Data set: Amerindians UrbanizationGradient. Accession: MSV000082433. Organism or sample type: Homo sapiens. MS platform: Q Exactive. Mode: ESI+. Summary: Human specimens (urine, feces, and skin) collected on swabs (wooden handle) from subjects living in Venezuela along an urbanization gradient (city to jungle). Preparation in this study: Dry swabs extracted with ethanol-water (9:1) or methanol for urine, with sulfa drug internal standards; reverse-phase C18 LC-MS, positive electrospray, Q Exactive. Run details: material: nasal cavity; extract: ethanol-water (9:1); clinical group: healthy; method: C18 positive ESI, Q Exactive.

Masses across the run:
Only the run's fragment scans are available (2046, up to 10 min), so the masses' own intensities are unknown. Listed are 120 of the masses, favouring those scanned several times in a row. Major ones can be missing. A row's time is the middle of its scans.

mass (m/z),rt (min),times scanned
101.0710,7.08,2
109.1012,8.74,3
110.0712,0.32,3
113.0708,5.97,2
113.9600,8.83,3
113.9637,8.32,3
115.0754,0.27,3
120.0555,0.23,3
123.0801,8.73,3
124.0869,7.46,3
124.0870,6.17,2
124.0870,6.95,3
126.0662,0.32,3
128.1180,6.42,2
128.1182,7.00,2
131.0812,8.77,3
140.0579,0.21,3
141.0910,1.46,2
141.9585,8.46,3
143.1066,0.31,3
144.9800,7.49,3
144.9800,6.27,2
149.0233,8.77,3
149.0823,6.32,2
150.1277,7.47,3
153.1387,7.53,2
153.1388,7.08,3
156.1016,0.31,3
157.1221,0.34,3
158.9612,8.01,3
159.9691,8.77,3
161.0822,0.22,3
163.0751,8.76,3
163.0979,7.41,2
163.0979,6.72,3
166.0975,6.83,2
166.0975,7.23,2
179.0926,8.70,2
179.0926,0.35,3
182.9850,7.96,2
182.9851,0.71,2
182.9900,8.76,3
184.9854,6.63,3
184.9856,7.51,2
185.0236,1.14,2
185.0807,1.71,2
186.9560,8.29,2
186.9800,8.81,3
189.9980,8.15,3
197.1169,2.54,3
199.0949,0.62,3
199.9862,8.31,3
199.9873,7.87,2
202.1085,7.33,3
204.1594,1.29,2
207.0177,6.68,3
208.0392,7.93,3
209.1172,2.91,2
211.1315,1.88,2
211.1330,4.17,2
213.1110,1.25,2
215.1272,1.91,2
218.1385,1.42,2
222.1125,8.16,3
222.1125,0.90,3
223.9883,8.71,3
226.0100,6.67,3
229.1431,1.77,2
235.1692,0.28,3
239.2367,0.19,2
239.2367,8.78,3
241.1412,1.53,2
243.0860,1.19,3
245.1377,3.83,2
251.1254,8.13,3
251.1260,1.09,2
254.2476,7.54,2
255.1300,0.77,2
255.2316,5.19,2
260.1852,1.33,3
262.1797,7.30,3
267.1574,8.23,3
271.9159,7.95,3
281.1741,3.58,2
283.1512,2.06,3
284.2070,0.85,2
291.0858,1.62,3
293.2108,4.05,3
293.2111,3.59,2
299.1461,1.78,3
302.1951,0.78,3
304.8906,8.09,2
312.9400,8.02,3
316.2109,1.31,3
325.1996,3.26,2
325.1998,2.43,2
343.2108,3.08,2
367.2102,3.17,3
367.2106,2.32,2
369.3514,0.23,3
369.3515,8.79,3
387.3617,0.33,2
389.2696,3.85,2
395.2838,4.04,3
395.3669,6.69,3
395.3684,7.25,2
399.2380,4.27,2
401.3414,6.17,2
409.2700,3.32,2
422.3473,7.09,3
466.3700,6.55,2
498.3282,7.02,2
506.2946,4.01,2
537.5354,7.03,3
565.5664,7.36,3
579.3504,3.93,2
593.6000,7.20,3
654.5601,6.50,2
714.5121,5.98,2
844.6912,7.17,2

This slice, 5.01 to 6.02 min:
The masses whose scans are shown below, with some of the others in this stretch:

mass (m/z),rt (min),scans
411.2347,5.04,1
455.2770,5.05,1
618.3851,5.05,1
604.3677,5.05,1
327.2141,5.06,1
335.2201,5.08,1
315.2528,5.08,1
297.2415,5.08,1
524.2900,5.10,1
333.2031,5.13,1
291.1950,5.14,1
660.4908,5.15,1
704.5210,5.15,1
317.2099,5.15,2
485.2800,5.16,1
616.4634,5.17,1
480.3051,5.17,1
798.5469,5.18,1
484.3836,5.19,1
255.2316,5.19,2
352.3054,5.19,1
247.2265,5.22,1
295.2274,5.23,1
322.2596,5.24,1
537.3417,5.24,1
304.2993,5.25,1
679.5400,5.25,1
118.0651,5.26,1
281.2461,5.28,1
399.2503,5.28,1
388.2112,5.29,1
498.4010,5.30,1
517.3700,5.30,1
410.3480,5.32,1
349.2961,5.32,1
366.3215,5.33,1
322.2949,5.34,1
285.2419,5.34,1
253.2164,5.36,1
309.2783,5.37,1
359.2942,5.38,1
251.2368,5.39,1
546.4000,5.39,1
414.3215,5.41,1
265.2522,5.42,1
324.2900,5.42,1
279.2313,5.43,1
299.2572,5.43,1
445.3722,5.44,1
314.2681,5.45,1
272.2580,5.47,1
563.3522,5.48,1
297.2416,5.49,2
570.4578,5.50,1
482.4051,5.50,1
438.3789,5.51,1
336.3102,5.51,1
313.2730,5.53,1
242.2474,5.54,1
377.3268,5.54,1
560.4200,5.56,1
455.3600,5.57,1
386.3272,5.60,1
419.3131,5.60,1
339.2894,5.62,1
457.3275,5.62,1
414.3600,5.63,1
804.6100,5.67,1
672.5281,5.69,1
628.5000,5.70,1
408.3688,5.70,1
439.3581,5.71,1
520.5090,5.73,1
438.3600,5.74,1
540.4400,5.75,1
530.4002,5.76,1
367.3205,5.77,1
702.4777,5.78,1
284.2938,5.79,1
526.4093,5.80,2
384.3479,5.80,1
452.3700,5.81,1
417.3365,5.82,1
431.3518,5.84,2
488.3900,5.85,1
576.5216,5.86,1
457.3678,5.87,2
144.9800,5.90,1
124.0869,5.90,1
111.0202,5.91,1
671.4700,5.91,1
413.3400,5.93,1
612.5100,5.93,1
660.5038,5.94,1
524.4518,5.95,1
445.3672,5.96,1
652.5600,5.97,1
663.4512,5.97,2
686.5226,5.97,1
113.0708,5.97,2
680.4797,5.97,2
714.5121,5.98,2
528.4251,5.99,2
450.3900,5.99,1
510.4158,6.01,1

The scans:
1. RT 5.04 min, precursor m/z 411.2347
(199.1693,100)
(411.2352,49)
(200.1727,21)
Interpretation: Ion formula probably C20H36NaO7+.
Annotated peaks:
- 199.1693 C12H23O2+
- 411.2352 C20H36NaO7+ (precursor)

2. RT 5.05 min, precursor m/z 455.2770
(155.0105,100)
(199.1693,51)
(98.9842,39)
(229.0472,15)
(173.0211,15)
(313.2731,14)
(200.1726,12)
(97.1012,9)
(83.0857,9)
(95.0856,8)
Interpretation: A weak lead: LPG O-15:1, C21H43O8P, [M+H]+. Confidence 0.62.
Annotated peaks:
- 83.0857 C6H11+
- 95.0856 C7H11+
- 97.1012 C7H13+
- 98.9842 H4O4P+
- 155.0105 C3H8O5P+
- 173.0211 C3H10O6P+
- 199.1693 C12H23O2+
- 229.0472 C6H14O7P+
- 313.2731 C19H37O3+ (loss of C2H7O5P)

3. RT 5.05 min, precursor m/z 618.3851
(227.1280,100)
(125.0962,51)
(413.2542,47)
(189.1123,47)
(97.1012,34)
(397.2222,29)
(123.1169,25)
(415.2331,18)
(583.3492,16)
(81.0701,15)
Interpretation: Ion formula probably C31H56NO11+.
Annotated peaks:
- 81.0701 C6H9+
- 97.1012 C7H13+
- 123.1169 C9H15+
- 189.1123 C9H17O4+
- 227.1280 C12H19O4+
- 397.2222 C21H33O7+
- 413.2542 C22H37O7+
- 415.2331 C21H35O8+
- 583.3492 C31H51O10+ (loss of H2O + NH3)

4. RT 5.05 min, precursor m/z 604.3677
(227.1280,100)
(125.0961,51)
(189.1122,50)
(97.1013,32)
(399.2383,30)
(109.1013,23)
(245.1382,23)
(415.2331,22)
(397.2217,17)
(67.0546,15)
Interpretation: Ion formula probably C30H54NO11+.
Annotated peaks:
- 67.0546 C5H7+
- 97.1013 C7H13+
- 109.1013 C8H13+
- 189.1122 C9H17O4+
- 227.1280 C12H19O4+
- 245.1382 C12H21O5+
- 397.2217 C21H33O7+
- 399.2383 C21H35O7+
- 415.2331 C21H35O8+ (loss of C9H19NO3)

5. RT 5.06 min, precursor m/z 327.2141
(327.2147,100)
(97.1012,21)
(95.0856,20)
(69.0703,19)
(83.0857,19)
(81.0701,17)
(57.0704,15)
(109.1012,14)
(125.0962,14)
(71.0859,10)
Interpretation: Ion formula probably C16H32NaO5+. Confidence 0.78.
Annotated peaks:
- 57.0704 C4H9+
- 69.0703 C5H9+
- 71.0859 C5H11+
- 81.0701 C6H9+
- 83.0857 C6H11+
- 95.0856 C7H11+
- 97.1012 C7H13+
- 109.1012 C8H13+
- 327.2147 C16H32NaO5+ (precursor)

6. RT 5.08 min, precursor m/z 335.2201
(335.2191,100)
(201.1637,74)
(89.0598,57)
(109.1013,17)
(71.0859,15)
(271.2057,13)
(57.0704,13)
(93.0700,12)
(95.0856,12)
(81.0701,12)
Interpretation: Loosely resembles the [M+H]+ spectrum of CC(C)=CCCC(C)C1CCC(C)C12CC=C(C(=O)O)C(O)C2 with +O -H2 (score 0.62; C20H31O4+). Tentative formulas, best first: C20H31O4+, score 0.85. Under C20H31O4+: assigned product ions: 271.2057 C19H27O+, 201.1637 C15H21+, 109.1013 C8H13+, 95.0856 C7H11+, 93.0700 C7H9+, 81.0701 C6H9+, 71.0859 C5H11+, 57.0704 C4H9+.

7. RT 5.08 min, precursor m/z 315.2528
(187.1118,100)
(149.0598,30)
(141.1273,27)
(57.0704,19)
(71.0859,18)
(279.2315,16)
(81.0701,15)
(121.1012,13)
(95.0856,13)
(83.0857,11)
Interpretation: Likely formula C18H34O4 ([M+H]+, ion C18H35O4+). Confidence 0.97.
Annotated peaks:
- 57.0704 C4H9+
- 71.0859 C5H11+
- 81.0701 C6H9+
- 83.0857 C6H11+
- 95.0856 C7H11+
- 141.1273 C9H17O+ (loss of C9H18O3)
- 279.2315 C18H31O2+ (loss of 2 H2O)

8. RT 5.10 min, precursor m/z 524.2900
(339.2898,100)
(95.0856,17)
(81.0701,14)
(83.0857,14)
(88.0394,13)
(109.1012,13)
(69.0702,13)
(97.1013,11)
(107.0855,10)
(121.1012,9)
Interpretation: Small ions: 109.1012 C8H13+, 107.0855 C8H11+, 97.1013 C7H13+, 95.0856 C7H11+, 88.0394 C3H6NO2+, 83.0857 C6H11+, 81.0701 C6H9+, 69.0702 C5H9+.

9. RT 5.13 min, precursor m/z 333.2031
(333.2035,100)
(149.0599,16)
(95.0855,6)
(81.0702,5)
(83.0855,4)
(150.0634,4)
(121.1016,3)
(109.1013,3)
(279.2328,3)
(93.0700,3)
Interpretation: Likely formula C18H30O4 ([M+Na]+, ion C18H30NaO4+). A better scan would help confirm this. Confidence 0.87.
Annotated peaks:
- 81.0702 C6H9+
- 83.0855 C6H11+
- 93.0700 C7H9+
- 95.0855 C7H11+
- 109.1013 C8H13+
- 149.0599 C9H9O2+
- 333.2035 C18H30NaO4+ (precursor)

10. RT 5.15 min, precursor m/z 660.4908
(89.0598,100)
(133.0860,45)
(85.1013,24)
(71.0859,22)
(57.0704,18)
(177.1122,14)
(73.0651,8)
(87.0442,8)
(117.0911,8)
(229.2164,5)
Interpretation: [M+NH4]+ of C32H66O12; a weak lead is CCCCCCCCCCOCCOCCOCCOCCOCCOCCOCCOCCOCCOCCOCCO or something close to it. Confidence 0.61. Class: Organooxygen compounds.
Annotated peaks:
- 57.0704 C4H9+
- 71.0859 C5H11+
- 73.0651 C4H9O+
- 85.1013 C6H13+
- 87.0442 C4H7O2+
- 89.0598 C4H9O2+
- 117.0911 C6H13O2+
- 177.1122 C8H17O4+
- 229.2164 C14H29O2+

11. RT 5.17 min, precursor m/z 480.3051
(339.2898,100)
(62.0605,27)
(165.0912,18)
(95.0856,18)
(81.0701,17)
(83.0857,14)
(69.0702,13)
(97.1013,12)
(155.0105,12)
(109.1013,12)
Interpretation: Lipid LPE 18:1 (C23H46NO7P, [M+H]+); chains and positions are not fixed. Confidence 0.94.
Annotated peaks:
- 62.0605 C2H8NO+
- 69.0702 C5H9+
- 81.0701 C6H9+
- 83.0857 C6H11+
- 95.0856 C7H11+
- 97.1013 C7H13+
- 109.1013 C8H13+
- 155.0105 C3H8O5P+
- 165.0912 C10H13O2+
- 339.2898 C21H39O3+ (loss of C2H8NO4P)

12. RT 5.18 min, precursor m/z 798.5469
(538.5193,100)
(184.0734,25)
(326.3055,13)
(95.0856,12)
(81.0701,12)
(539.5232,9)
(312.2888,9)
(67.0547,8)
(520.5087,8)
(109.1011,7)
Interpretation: Likely formula C40H80NO12P ([M+H]+, ion C40H81NO12P+). Confidence 0.93. Class: Sphingolipids.
Annotated peaks:
- 67.0547 C5H7+
- 81.0701 C6H9+
- 95.0856 C7H11+
- 109.1011 C8H13+
- 184.0734 C5H15NO4P+
- 312.2888 C19H38NO2+
- 326.3055 C20H40NO2+
- 520.5087 C34H66NO2+
- 538.5193 C34H68NO3+

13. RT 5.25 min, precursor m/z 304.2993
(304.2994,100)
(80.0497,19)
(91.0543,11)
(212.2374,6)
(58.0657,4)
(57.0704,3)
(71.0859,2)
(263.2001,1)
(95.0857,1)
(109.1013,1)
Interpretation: Composition C21H38N+; not identified further. Confidence 1.00.
Annotated peaks:
- 57.0704 C4H9+
- 58.0657 C3H8N+
- 71.0859 C5H11+
- 80.0497 C5H6N+
- 91.0543 C7H7+
- 95.0857 C7H11+
- 109.1013 C8H13+ (loss of C13H25N)
- 212.2374 C14H30N+ (loss of C7H8)
- 304.2994 C21H38N+ (precursor)

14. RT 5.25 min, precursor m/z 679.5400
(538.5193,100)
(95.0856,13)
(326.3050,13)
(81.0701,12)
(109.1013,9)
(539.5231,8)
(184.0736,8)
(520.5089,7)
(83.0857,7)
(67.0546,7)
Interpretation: Composition C36H76N2O7P+; not identified further. Confidence 0.93. Class: Organic phosphoric acids and derivatives.
Annotated peaks:
- 67.0546 C5H7+
- 81.0701 C6H9+
- 83.0857 C6H11+
- 95.0856 C7H11+
- 109.1013 C8H13+
- 184.0736 C5H15NO4P+
- 326.3050 C20H40NO2+
- 520.5089 C34H66NO2+
- 538.5193 C34H68NO3+ (loss of C2H8NO4P)

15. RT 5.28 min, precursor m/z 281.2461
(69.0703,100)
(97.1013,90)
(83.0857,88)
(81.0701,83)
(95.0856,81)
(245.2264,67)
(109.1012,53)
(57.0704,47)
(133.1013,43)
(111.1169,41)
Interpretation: Composition C18H33O2+; not identified further. Confidence 1.00. Class: Fatty Acyls.
Annotated peaks:
- 57.0704 C4H9+
- 69.0703 C5H9+
- 81.0701 C6H9+
- 83.0857 C6H11+ (loss of C12H22O2)
- 95.0856 C7H11+ (loss of C11H22O2)
- 97.1013 C7H13+ (loss of C11H20O2)
- 109.1012 C8H13+ (loss of C10H20O2)
- 111.1169 C8H15+ (loss of C10H18O2)
- 245.2264 C18H29+ (loss of 2 H2O)

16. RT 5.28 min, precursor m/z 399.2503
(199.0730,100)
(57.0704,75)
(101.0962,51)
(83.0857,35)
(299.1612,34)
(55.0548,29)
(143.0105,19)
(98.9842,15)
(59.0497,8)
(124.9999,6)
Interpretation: [M+H]+ of C18H39O7P: Tri(butoxyethyl)phosphate, CCCCOCCOP(=O)(OCCOCCCC)OCCOCCCC. Confidence 0.95. Class: Organic phosphoric acids and derivatives.
Annotated peaks:
- 55.0548 C4H7+
- 57.0704 C4H9+
- 59.0497 C3H7O+
- 83.0857 C6H11+
- 98.9842 H4O4P+
- 101.0962 C6H13O+
- 124.9999 C2H6O4P+
- 143.0105 C2H8O5P+
- 199.0730 C6H16O5P+
- 299.1612 C12H28O6P+ (loss of C6H12O)
Candidates for C18H39O7P [M+H]+, with the chance of each:
- Tri(butoxyethyl)phosphate, CCCCOCCOP(=O)(OCCOCCCC)OCCOCCCC, p=0.95
- other, p=0.05

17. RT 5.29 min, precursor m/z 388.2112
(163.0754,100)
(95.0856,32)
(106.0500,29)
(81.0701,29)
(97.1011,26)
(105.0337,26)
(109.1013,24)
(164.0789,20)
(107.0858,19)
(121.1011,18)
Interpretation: Composition C22H30NO5+; not identified further. A better scan would help confirm this. Confidence 0.96.
Annotated peaks:
- 81.0701 C6H9+
- 95.0856 C7H11+
- 97.1011 C7H13+
- 105.0337 C7H5O+
- 107.0858 C8H11+
- 109.1013 C8H13+
- 163.0754 C10H11O2+

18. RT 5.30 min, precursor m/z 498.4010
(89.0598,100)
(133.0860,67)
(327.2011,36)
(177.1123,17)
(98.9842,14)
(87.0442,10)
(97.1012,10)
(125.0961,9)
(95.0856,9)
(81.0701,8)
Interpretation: Likely formula C25H52O8 ([M+NH4]+, ion C25H56NO8+). Confidence 0.94. Class: Organooxygen compounds.
Annotated peaks:
- 81.0701 C6H9+
- 87.0442 C4H7O2+
- 89.0598 C4H9O2+
- 95.0856 C7H11+
- 97.1012 C7H13+
- 177.1123 C8H17O4+
- 327.2011 C14H31O8+ (loss of C11H25N)
Candidates for C25H52O8 [M+NH4]+, with the chance of each:
- CCCCCCCCCCCOCCOCCOCCOCCOCCOCCOCCO, p=0.10
- CCCCCCCCCC(C)OCCOCCOCCOCCOCCOCCOCCO (in silico), p=0.03
- other, p=0.87

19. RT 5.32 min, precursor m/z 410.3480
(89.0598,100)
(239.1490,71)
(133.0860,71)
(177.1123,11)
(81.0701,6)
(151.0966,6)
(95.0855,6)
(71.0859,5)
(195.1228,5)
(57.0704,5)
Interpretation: Likely formula C21H44O6 ([M+NH4]+, ion C21H48NO6+). Confidence 0.99. Class: Organooxygen compounds.
Annotated peaks:
- 57.0704 C4H9+
- 71.0859 C5H11+
- 81.0701 C6H9+
- 95.0855 C7H11+
- 151.0966 C6H15O4+
- 195.1228 C8H19O5+
- 239.1490 C10H23O6+ (loss of C11H25N)
Candidates for C21H44O6 [M+NH4]+, with the chance of each:
- 2-[2-[2-[2-(2-undecoxyethoxy)ethoxy]ethoxy]ethoxy]ethanol, CCCCCCCCCCCOCCOCCOCCOCCOCCO, p=0.23
- CCCCCCCCCC(C)OCCOCCOCCOCCOCCO, p=0.13
- other, p=0.64

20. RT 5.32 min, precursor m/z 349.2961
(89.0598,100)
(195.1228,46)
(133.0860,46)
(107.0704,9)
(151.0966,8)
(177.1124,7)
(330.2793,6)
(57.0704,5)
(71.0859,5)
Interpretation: Likely formula C19H40O5 ([M+H]+, ion C19H41O5+). Confidence 0.97. Class: Organooxygen compounds.
Annotated peaks:
- 57.0704 C4H9+
- 71.0859 C5H11+
- 107.0704 C4H11O3+
- 151.0966 C6H15O4+ (loss of C13H26O)
- 195.1228 C8H19O5+ (loss of C11H22)

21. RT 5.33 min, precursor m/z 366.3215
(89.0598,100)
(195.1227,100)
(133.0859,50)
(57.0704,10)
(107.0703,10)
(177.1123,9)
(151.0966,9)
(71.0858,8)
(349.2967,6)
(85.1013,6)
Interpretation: Appears at about the same time as scan 20, and together they fit one molecule, C19H40O5, as [M+H]+ there and [M+NH4]+ here. So this ion is probably C19H44NO5+.
Annotated peaks:
- 57.0704 C4H9+
- 71.0858 C5H11+
- 85.1013 C6H13+
- 107.0703 C4H11O3+
- 151.0966 C6H15O4+
- 195.1227 C8H19O5+ (loss of C11H25N)
- 349.2967 C19H41O5+ (loss of NH3)
Candidates for C19H40O5 [M+NH4]+, with the chance of each:
- 2-[2-[2-(2-undecoxyethoxy)ethoxy]ethoxy]ethanol, CCCCCCCCCCCOCCOCCOCCOCCO, p=0.49
- other, p=0.51

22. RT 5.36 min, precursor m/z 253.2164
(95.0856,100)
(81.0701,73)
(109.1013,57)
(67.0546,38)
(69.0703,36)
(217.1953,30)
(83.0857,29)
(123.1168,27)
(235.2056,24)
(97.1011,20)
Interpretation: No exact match. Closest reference: 8-hydroxy-8-(3-octyloxiran-2-yl)octanoic acid, CCCCCCCCC1OC1C(O)CCCCCCC(=O)O ([M+H-2H2O]+ 279.2319), shifted by -26.0157 (-C2H2). Ion formula C16H29O2+. Treat the relationship as a lead only.
Annotated peaks:
- 67.0546 C5H7+ (loss of C11H22O2)
- 69.0703 C5H9+ (loss of C11H20O2)
- 81.0701 C6H9+ (loss of C10H20O2)
- 83.0857 C6H11+ (loss of C10H18O2)
- 95.0856 C7H11+ (loss of C9H18O2)
- 97.1011 C7H13+ (loss of C9H16O2)
- 109.1013 C8H13+ (loss of C8H16O2)
- 123.1168 C9H15+ (loss of C7H14O2)
- 217.1953 C16H25+ (loss of 2 H2O)
- 235.2056 C16H27O+ (loss of H2O)

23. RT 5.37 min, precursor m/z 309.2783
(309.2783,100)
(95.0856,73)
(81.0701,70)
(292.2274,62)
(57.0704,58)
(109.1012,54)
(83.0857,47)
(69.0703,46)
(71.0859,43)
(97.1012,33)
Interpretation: Composition C20H37O2+; not identified further. Confidence 1.00.
Annotated peaks:
- 57.0704 C4H9+
- 69.0703 C5H9+
- 71.0859 C5H11+
- 81.0701 C6H9+
- 83.0857 C6H11+
- 95.0856 C7H11+
- 97.1012 C7H13+
- 109.1012 C8H13+
- 309.2783 C20H37O2+ (precursor)

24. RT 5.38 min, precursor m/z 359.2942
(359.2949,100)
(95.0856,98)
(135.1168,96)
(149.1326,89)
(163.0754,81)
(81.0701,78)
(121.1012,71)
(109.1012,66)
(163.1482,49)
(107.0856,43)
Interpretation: Lithocholic acid, C24H40O3, [M+H-H2O]+, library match (level 2). SMILES CC(CCC(=O)O)C1CCC2C3CCC4CC(O)CCC4(C)C3CCC12C. (Lipids and lipid-like molecules / Steroids and steroid derivatives).
Annotated peaks:
- 81.0701 C6H9+
- 95.0856 C7H11+
- 107.0856 C8H11+
- 109.1012 C8H13+
- 135.1168 C10H15+
- 149.1326 C11H17+
- 163.1482 C12H19+ (loss of C12H20O2)
- 359.2949 C24H39O2+ (precursor)

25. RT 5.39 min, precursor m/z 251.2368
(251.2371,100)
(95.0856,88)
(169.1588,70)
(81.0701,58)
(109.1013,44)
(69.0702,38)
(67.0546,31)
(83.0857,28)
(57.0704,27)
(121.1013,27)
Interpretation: Composition C17H31O+; not identified further. Confidence 1.00. Class: Organooxygen compounds.
Annotated peaks:
- 57.0704 C4H9+ (loss of C13H22O)
- 67.0546 C5H7+ (loss of C12H24O)
- 69.0702 C5H9+ (loss of C12H22O)
- 81.0701 C6H9+ (loss of C11H22O)
- 83.0857 C6H11+ (loss of C11H20O)
- 95.0856 C7H11+ (loss of C10H20O)
- 109.1013 C8H13+ (loss of C9H18O)
- 169.1588 C11H21O+ (loss of C6H10)
- 251.2371 C17H31O+ (precursor)

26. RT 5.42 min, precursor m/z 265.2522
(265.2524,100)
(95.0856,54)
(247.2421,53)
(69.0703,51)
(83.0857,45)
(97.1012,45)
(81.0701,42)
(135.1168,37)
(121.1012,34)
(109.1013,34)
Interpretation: Composition C18H33O+; not identified further. Confidence 1.00.
Annotated peaks:
- 69.0703 C5H9+ (loss of C13H24O)
- 81.0701 C6H9+ (loss of C12H24O)
- 83.0857 C6H11+ (loss of C12H22O)
- 95.0856 C7H11+ (loss of C11H22O)
- 97.1012 C7H13+ (loss of C11H20O)
- 109.1013 C8H13+ (loss of C10H20O)
- 135.1168 C10H15+ (loss of C8H18O)
- 247.2421 C18H31+ (loss of H2O)
- 265.2524 C18H33O+ (precursor)

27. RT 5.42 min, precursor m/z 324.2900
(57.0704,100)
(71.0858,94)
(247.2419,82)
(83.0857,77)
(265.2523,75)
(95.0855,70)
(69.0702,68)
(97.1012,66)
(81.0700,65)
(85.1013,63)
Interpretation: Level 3: related to FA 18:1 amide, with +C2H2O (+42.0106 Da). Formula C20H37NO2, [M+H]+. Probably an acetyl group added; the site is not known. The scaffold is a hypothesis.
Annotated peaks:
- 57.0704 C4H9+
- 69.0702 C5H9+
- 71.0858 C5H11+
- 81.0700 C6H9+
- 83.0857 C6H11+
- 85.1013 C6H13+
- 95.0855 C7H11+
- 97.1012 C7H13+
- 247.2419 C18H31+ (loss of C2H7NO2)
- 265.2523 C18H33O+ (loss of C2H5NO)

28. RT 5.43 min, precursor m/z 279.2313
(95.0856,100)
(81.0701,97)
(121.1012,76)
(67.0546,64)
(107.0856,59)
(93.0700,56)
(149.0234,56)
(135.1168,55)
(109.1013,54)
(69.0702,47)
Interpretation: Composition C18H31O2+; not identified further. Possibly formed in the source. Confidence 1.00.
Annotated peaks:
- 67.0546 C5H7+
- 69.0702 C5H9+
- 81.0701 C6H9+ (loss of C12H22O2)
- 93.0700 C7H9+ (loss of C11H22O2)
- 95.0856 C7H11+ (loss of C11H20O2)
- 107.0856 C8H11+ (loss of C10H20O2)
- 109.1013 C8H13+ (loss of C10H18O2)
- 135.1168 C10H15+ (loss of C8H16O2)

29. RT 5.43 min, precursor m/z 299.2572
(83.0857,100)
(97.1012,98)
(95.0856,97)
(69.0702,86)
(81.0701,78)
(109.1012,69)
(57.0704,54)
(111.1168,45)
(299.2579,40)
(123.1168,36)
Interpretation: Composition C18H35O3+; not identified further. Confidence 1.00.
Annotated peaks:
- 57.0704 C4H9+
- 69.0702 C5H9+
- 81.0701 C6H9+
- 83.0857 C6H11+
- 95.0856 C7H11+
- 97.1012 C7H13+
- 109.1012 C8H13+ (loss of C10H22O3)
- 111.1168 C8H15+ (loss of C10H20O3)
- 123.1168 C9H15+ (loss of C9H20O3)
- 299.2579 C18H35O3+ (precursor)

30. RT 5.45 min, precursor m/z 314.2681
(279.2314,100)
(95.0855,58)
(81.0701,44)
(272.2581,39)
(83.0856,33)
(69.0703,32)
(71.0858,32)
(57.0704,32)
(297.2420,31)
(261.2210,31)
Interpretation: Composition C18H36NO3+; not identified further. Confidence 1.00.
Annotated peaks:
- 57.0704 C4H9+
- 69.0703 C5H9+
- 71.0858 C5H11+
- 81.0701 C6H9+
- 83.0856 C6H11+
- 95.0855 C7H11+
- 261.2210 C18H29O+ (loss of 2 H2O + NH3)
- 272.2581 C16H34NO2+ (loss of C2H2O)
- 279.2314 C18H31O2+ (loss of H2O + NH3)
- 297.2420 C18H33O3+ (loss of NH3)

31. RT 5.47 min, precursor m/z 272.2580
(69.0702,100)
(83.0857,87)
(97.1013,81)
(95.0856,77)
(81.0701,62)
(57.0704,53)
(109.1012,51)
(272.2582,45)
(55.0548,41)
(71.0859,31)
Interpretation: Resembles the [M+H]+ spectrum of FA 16:1 (m/z 255.2319); the precursor differs by +H3N. That gives C16H34NO2+. Suggests ammonia added, most simply the ammonium adduct of the same compound. The formula is firmer than the structure.
Annotated peaks:
- 55.0548 C4H7+
- 57.0704 C4H9+
- 69.0702 C5H9+
- 71.0859 C5H11+
- 81.0701 C6H9+
- 83.0857 C6H11+ (loss of C10H23NO2)
- 95.0856 C7H11+
- 97.1013 C7H13+ (loss of C9H21NO2)
- 109.1012 C8H13+
- 272.2582 C16H34NO2+ (precursor)

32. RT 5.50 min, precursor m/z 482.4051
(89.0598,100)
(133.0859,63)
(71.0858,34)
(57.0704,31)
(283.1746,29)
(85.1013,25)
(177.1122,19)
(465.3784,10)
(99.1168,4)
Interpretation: Likely formula C25H52O7 ([M+NH4]+, ion C25H56NO7+). Confidence 1.00. Class: Organooxygen compounds.
Annotated peaks:
- 57.0704 C4H9+
- 71.0858 C5H11+
- 85.1013 C6H13+
- 99.1168 C7H15+
- 283.1746 C12H27O7+ (loss of C13H29N)
- 465.3784 C25H53O7+ (loss of NH3)

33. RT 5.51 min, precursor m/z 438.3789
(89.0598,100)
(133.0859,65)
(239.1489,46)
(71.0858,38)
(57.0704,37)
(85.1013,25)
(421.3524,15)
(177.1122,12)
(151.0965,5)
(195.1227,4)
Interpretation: Likely formula C23H48O6 ([M+NH4]+, ion C23H52NO6+). Confidence 0.99. Class: Organooxygen compounds.
Annotated peaks:
- 57.0704 C4H9+
- 71.0858 C5H11+
- 85.1013 C6H13+
- 151.0965 C6H15O4+
- 195.1227 C8H19O5+
- 239.1489 C10H23O6+ (loss of C13H29N)
- 421.3524 C23H49O6+ (loss of NH3)

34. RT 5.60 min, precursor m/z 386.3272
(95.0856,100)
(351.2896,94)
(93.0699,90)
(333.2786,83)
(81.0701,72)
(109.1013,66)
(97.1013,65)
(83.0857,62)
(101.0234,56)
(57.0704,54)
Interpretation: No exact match. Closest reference: Neodihydroprotolichesterinic acid, CC1C(=O)OC(CCCCCCCCCC(C)(C)C)C1C(=O)O ([M+NH4]+ 344.2795), shifted by +42.0470 (+C3H6). Formula C22H40O4, [M+NH4]+. The formula is firmer than the structure.
Annotated peaks:
- 57.0704 C4H9+
- 81.0701 C6H9+
- 83.0857 C6H11+
- 93.0699 C7H9+
- 95.0856 C7H11+
- 97.1013 C7H13+
- 109.1013 C8H13+
- 333.2786 C22H37O2+ (loss of 2 H2O + NH3)
- 351.2896 C22H39O3+ (loss of H2O + NH3)

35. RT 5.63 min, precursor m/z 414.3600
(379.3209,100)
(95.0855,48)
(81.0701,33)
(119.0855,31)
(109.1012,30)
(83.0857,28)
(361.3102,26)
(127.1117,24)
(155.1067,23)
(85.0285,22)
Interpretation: Likely formula C24H44O4 ([M+NH4]+, ion C24H48NO4+). Confidence 0.97.
Annotated peaks:
- 81.0701 C6H9+
- 83.0857 C6H11+
- 85.0285 C4H5O2+
- 95.0855 C7H11+
- 109.1012 C8H13+
- 119.0855 C9H11+
- 127.1117 C8H15O+
- 155.1067 C9H15O2+
- 361.3102 C24H41O2+ (loss of 2 H2O + NH3)
- 379.3209 C24H43O3+ (loss of H2O + NH3)

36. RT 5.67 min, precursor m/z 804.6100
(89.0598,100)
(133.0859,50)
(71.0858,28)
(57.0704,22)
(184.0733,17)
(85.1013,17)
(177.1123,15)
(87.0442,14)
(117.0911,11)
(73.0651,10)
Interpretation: Likely formula C40H82O14 ([M+NH4]+, ion C40H86NO14+). Confidence 0.93. Class: Organooxygen compounds.
Annotated peaks:
- 57.0704 C4H9+
- 71.0858 C5H11+
- 73.0651 C4H9O+
- 85.1013 C6H13+
- 87.0442 C4H7O2+
- 89.0598 C4H9O2+
- 117.0911 C6H13O2+
- 177.1123 C8H17O4+
Candidates for C40H82O14 [M+NH4]+, with the chance of each:
- CCCCCCCCCCCCCCOCCOCCOCCOCCOCCOCCOCCOCCOCCOCCOCCOCCOCCO, p=0.51
- other, p=0.49

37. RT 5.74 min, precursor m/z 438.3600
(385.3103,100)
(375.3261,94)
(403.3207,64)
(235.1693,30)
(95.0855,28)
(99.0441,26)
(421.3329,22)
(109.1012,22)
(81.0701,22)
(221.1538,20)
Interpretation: Likely formula C26H44O4 ([M+NH4]+, ion C26H48NO4+). Confidence 0.97.
Annotated peaks:
- 81.0701 C6H9+
- 95.0855 C7H11+
- 99.0441 C5H7O2+
- 109.1012 C8H13+
- 221.1538 C14H21O2+
- 235.1693 C15H23O2+
- 375.3261 C25H43O2+ (loss of CH5NO2)
- 385.3103 C26H41O2+ (loss of 2 H2O + NH3)
- 403.3207 C26H43O3+ (loss of H2O + NH3)
- 421.3329 C26H45O4+ (loss of NH3)

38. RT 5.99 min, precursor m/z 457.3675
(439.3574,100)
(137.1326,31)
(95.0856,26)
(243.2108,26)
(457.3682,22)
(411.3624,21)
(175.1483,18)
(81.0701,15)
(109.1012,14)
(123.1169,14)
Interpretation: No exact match. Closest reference: Maslinic acid, CC1(C)CCC2(C(=O)O)CCC3(C)C(=CCC4C5(C)CC(O)C(O)C(C)(C)C5CCC43C)C2C1 ([M+H-H2O]+ 455.3520), shifted by +2.0157 (+H2). Ion formula C30H49O3+. The formula is firmer than the structure.
Annotated peaks:
- 81.0701 C6H9+
- 95.0856 C7H11+
- 109.1012 C8H13+
- 123.1169 C9H15+
- 137.1326 C10H17+
- 175.1483 C13H19+
- 243.2108 C18H27+
- 411.3624 C29H47O+ (loss of CH2O2)
- 439.3574 C30H47O2+ (loss of H2O)
- 457.3682 C30H49O3+ (precursor)

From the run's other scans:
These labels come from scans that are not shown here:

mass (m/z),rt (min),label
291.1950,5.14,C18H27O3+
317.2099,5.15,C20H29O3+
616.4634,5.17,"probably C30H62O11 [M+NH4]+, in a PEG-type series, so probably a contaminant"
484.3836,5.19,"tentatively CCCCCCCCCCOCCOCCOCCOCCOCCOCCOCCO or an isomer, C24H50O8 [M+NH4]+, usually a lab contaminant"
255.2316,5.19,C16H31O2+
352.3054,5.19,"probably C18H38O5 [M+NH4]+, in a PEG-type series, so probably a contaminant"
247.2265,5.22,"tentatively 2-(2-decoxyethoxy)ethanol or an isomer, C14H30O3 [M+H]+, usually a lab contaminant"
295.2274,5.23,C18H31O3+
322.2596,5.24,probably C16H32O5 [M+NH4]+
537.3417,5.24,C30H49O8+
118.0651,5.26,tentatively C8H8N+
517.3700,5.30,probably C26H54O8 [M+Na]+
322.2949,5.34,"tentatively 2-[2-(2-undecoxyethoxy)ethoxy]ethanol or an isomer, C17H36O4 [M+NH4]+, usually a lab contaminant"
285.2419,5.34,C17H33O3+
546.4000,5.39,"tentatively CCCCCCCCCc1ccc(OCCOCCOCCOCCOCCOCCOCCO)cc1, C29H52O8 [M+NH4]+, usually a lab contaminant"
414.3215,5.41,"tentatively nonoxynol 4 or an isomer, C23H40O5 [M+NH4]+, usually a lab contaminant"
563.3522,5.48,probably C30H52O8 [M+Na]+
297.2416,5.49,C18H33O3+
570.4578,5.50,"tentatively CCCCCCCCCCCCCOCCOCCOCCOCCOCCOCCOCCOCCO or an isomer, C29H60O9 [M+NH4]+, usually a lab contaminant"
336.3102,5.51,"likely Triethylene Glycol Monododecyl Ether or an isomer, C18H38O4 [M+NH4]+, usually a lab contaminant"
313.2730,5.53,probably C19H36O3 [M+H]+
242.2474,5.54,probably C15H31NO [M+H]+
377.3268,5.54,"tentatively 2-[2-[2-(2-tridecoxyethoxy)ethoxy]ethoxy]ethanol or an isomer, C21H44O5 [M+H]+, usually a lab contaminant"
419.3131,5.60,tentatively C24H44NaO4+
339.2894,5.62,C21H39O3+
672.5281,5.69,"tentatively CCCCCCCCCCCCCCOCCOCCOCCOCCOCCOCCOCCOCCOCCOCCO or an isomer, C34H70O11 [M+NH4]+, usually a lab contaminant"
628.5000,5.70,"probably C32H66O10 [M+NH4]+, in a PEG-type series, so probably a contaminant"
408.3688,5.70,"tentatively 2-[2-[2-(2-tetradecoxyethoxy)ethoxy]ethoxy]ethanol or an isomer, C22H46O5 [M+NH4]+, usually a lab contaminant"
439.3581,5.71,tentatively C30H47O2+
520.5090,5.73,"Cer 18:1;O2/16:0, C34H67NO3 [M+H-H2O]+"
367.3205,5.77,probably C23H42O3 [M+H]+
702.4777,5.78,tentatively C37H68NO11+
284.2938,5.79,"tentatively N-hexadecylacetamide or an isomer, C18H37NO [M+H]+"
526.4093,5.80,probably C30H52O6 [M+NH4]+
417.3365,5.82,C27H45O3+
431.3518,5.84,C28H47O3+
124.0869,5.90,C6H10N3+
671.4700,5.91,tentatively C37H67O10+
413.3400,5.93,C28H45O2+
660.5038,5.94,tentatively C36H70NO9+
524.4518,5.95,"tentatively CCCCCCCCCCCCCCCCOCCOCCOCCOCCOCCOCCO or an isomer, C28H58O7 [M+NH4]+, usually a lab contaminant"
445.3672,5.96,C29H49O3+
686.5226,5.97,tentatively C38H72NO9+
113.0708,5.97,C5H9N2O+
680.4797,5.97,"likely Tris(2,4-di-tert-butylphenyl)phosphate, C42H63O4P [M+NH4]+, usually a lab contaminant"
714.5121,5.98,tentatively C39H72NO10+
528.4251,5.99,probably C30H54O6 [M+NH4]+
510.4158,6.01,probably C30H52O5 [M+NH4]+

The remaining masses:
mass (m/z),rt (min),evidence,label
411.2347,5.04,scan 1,tentatively C20H36NaO7+
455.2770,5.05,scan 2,"tentatively LPG O-15:1, C21H43O8P [M+H]+"
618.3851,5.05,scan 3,tentatively C31H56NO11+
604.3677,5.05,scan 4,tentatively C30H54NO11+
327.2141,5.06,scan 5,tentatively C16H32NaO5+
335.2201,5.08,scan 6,no label
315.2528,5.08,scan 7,probably C18H34O4 [M+H]+
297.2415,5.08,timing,probably [M+H-H2O]+ of the molecule that gives 315.2528 (C18H34O4)
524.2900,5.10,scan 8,no label
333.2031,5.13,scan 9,probably C18H30O4 [M+Na]+
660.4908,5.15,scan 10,"tentatively CCCCCCCCCCOCCOCCOCCOCCOCCOCCOCCOCCOCCOCCOCCO or an isomer, C32H66O12 [M+NH4]+, usually a lab contaminant"
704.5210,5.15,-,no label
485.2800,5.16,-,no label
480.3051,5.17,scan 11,"LPE 18:1, C23H46NO7P [M+H]+"
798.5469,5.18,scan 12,probably C40H80NO12P [M+H]+
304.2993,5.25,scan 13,C21H38N+
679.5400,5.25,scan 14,C36H76N2O7P+
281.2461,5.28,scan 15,C18H33O2+
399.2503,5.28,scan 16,"Tri(butoxyethyl)phosphate, C18H39O7P [M+H]+, usually a lab contaminant"
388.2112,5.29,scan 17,probably C22H30NO5+
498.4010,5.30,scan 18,probably C25H52O8 [M+NH4]+
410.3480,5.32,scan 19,probably C21H44O6 [M+NH4]+
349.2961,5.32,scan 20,probably C19H40O5 [M+H]+
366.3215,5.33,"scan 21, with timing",probably [M+NH4]+ of the molecule that gives 349.2961 (C19H40O5)
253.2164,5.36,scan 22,C16H29O2+
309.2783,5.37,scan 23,C20H37O2+
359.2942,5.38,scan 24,"putatively Lithocholic acid, C24H40O3 [M+H-H2O]+"
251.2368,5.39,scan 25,C17H31O+
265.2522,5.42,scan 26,C18H33O+
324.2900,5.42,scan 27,probably C20H37NO2 [M+H]+
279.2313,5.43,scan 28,C18H31O2+
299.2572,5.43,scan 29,C18H35O3+
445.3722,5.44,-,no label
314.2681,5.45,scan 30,C18H36NO3+
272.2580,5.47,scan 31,C16H34NO2+
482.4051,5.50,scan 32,"probably C25H52O7 [M+NH4]+, in a PEG-type series, so probably a contaminant"
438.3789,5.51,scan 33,"probably C23H48O6 [M+NH4]+, in a PEG-type series, so probably a contaminant"
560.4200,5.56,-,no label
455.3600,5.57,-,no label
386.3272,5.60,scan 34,probably C22H40O4 [M+NH4]+
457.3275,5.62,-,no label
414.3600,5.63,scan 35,probably C24H44O4 [M+NH4]+
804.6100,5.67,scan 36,probably C40H82O14 [M+NH4]+
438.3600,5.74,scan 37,probably C26H44O4 [M+NH4]+
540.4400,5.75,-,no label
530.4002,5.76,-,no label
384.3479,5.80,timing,probably [M+NH4]+ of the molecule that gives 367.3205 (C23H42O3)
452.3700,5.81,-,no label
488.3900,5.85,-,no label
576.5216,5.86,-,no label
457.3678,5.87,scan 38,C30H49O3+
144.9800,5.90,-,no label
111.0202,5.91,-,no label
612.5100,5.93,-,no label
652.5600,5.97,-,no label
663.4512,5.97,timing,"probably [M+H]+ of the molecule that gives 680.4797 (likely Tris(2,4-di-tert-butylphenyl)phosphate), usually a lab contaminant"
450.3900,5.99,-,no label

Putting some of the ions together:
- At 5.08 min, 2 masses probably come from one molecule, C18H34O4: 315.2528 [M+H]+ and 297.2415 [M+H-H2O]+.
- At 5.32 min, 2 masses probably come from one molecule, C19H40O5: 349.2961 [M+H]+ and 366.3215 [M+NH4]+.
- At 5.77 min, 2 masses probably come from one molecule, C23H42O3: 367.3205 [M+H]+ and 384.3479 [M+NH4]+.
- At 5.97 min, 2 masses probably come from one molecule, likely Tris(2,4-di-tert-butylphenyl)phosphate (C42H63O4P), usually a lab contaminant: 680.4797 [M+NH4]+ and 663.4512 [M+H]+.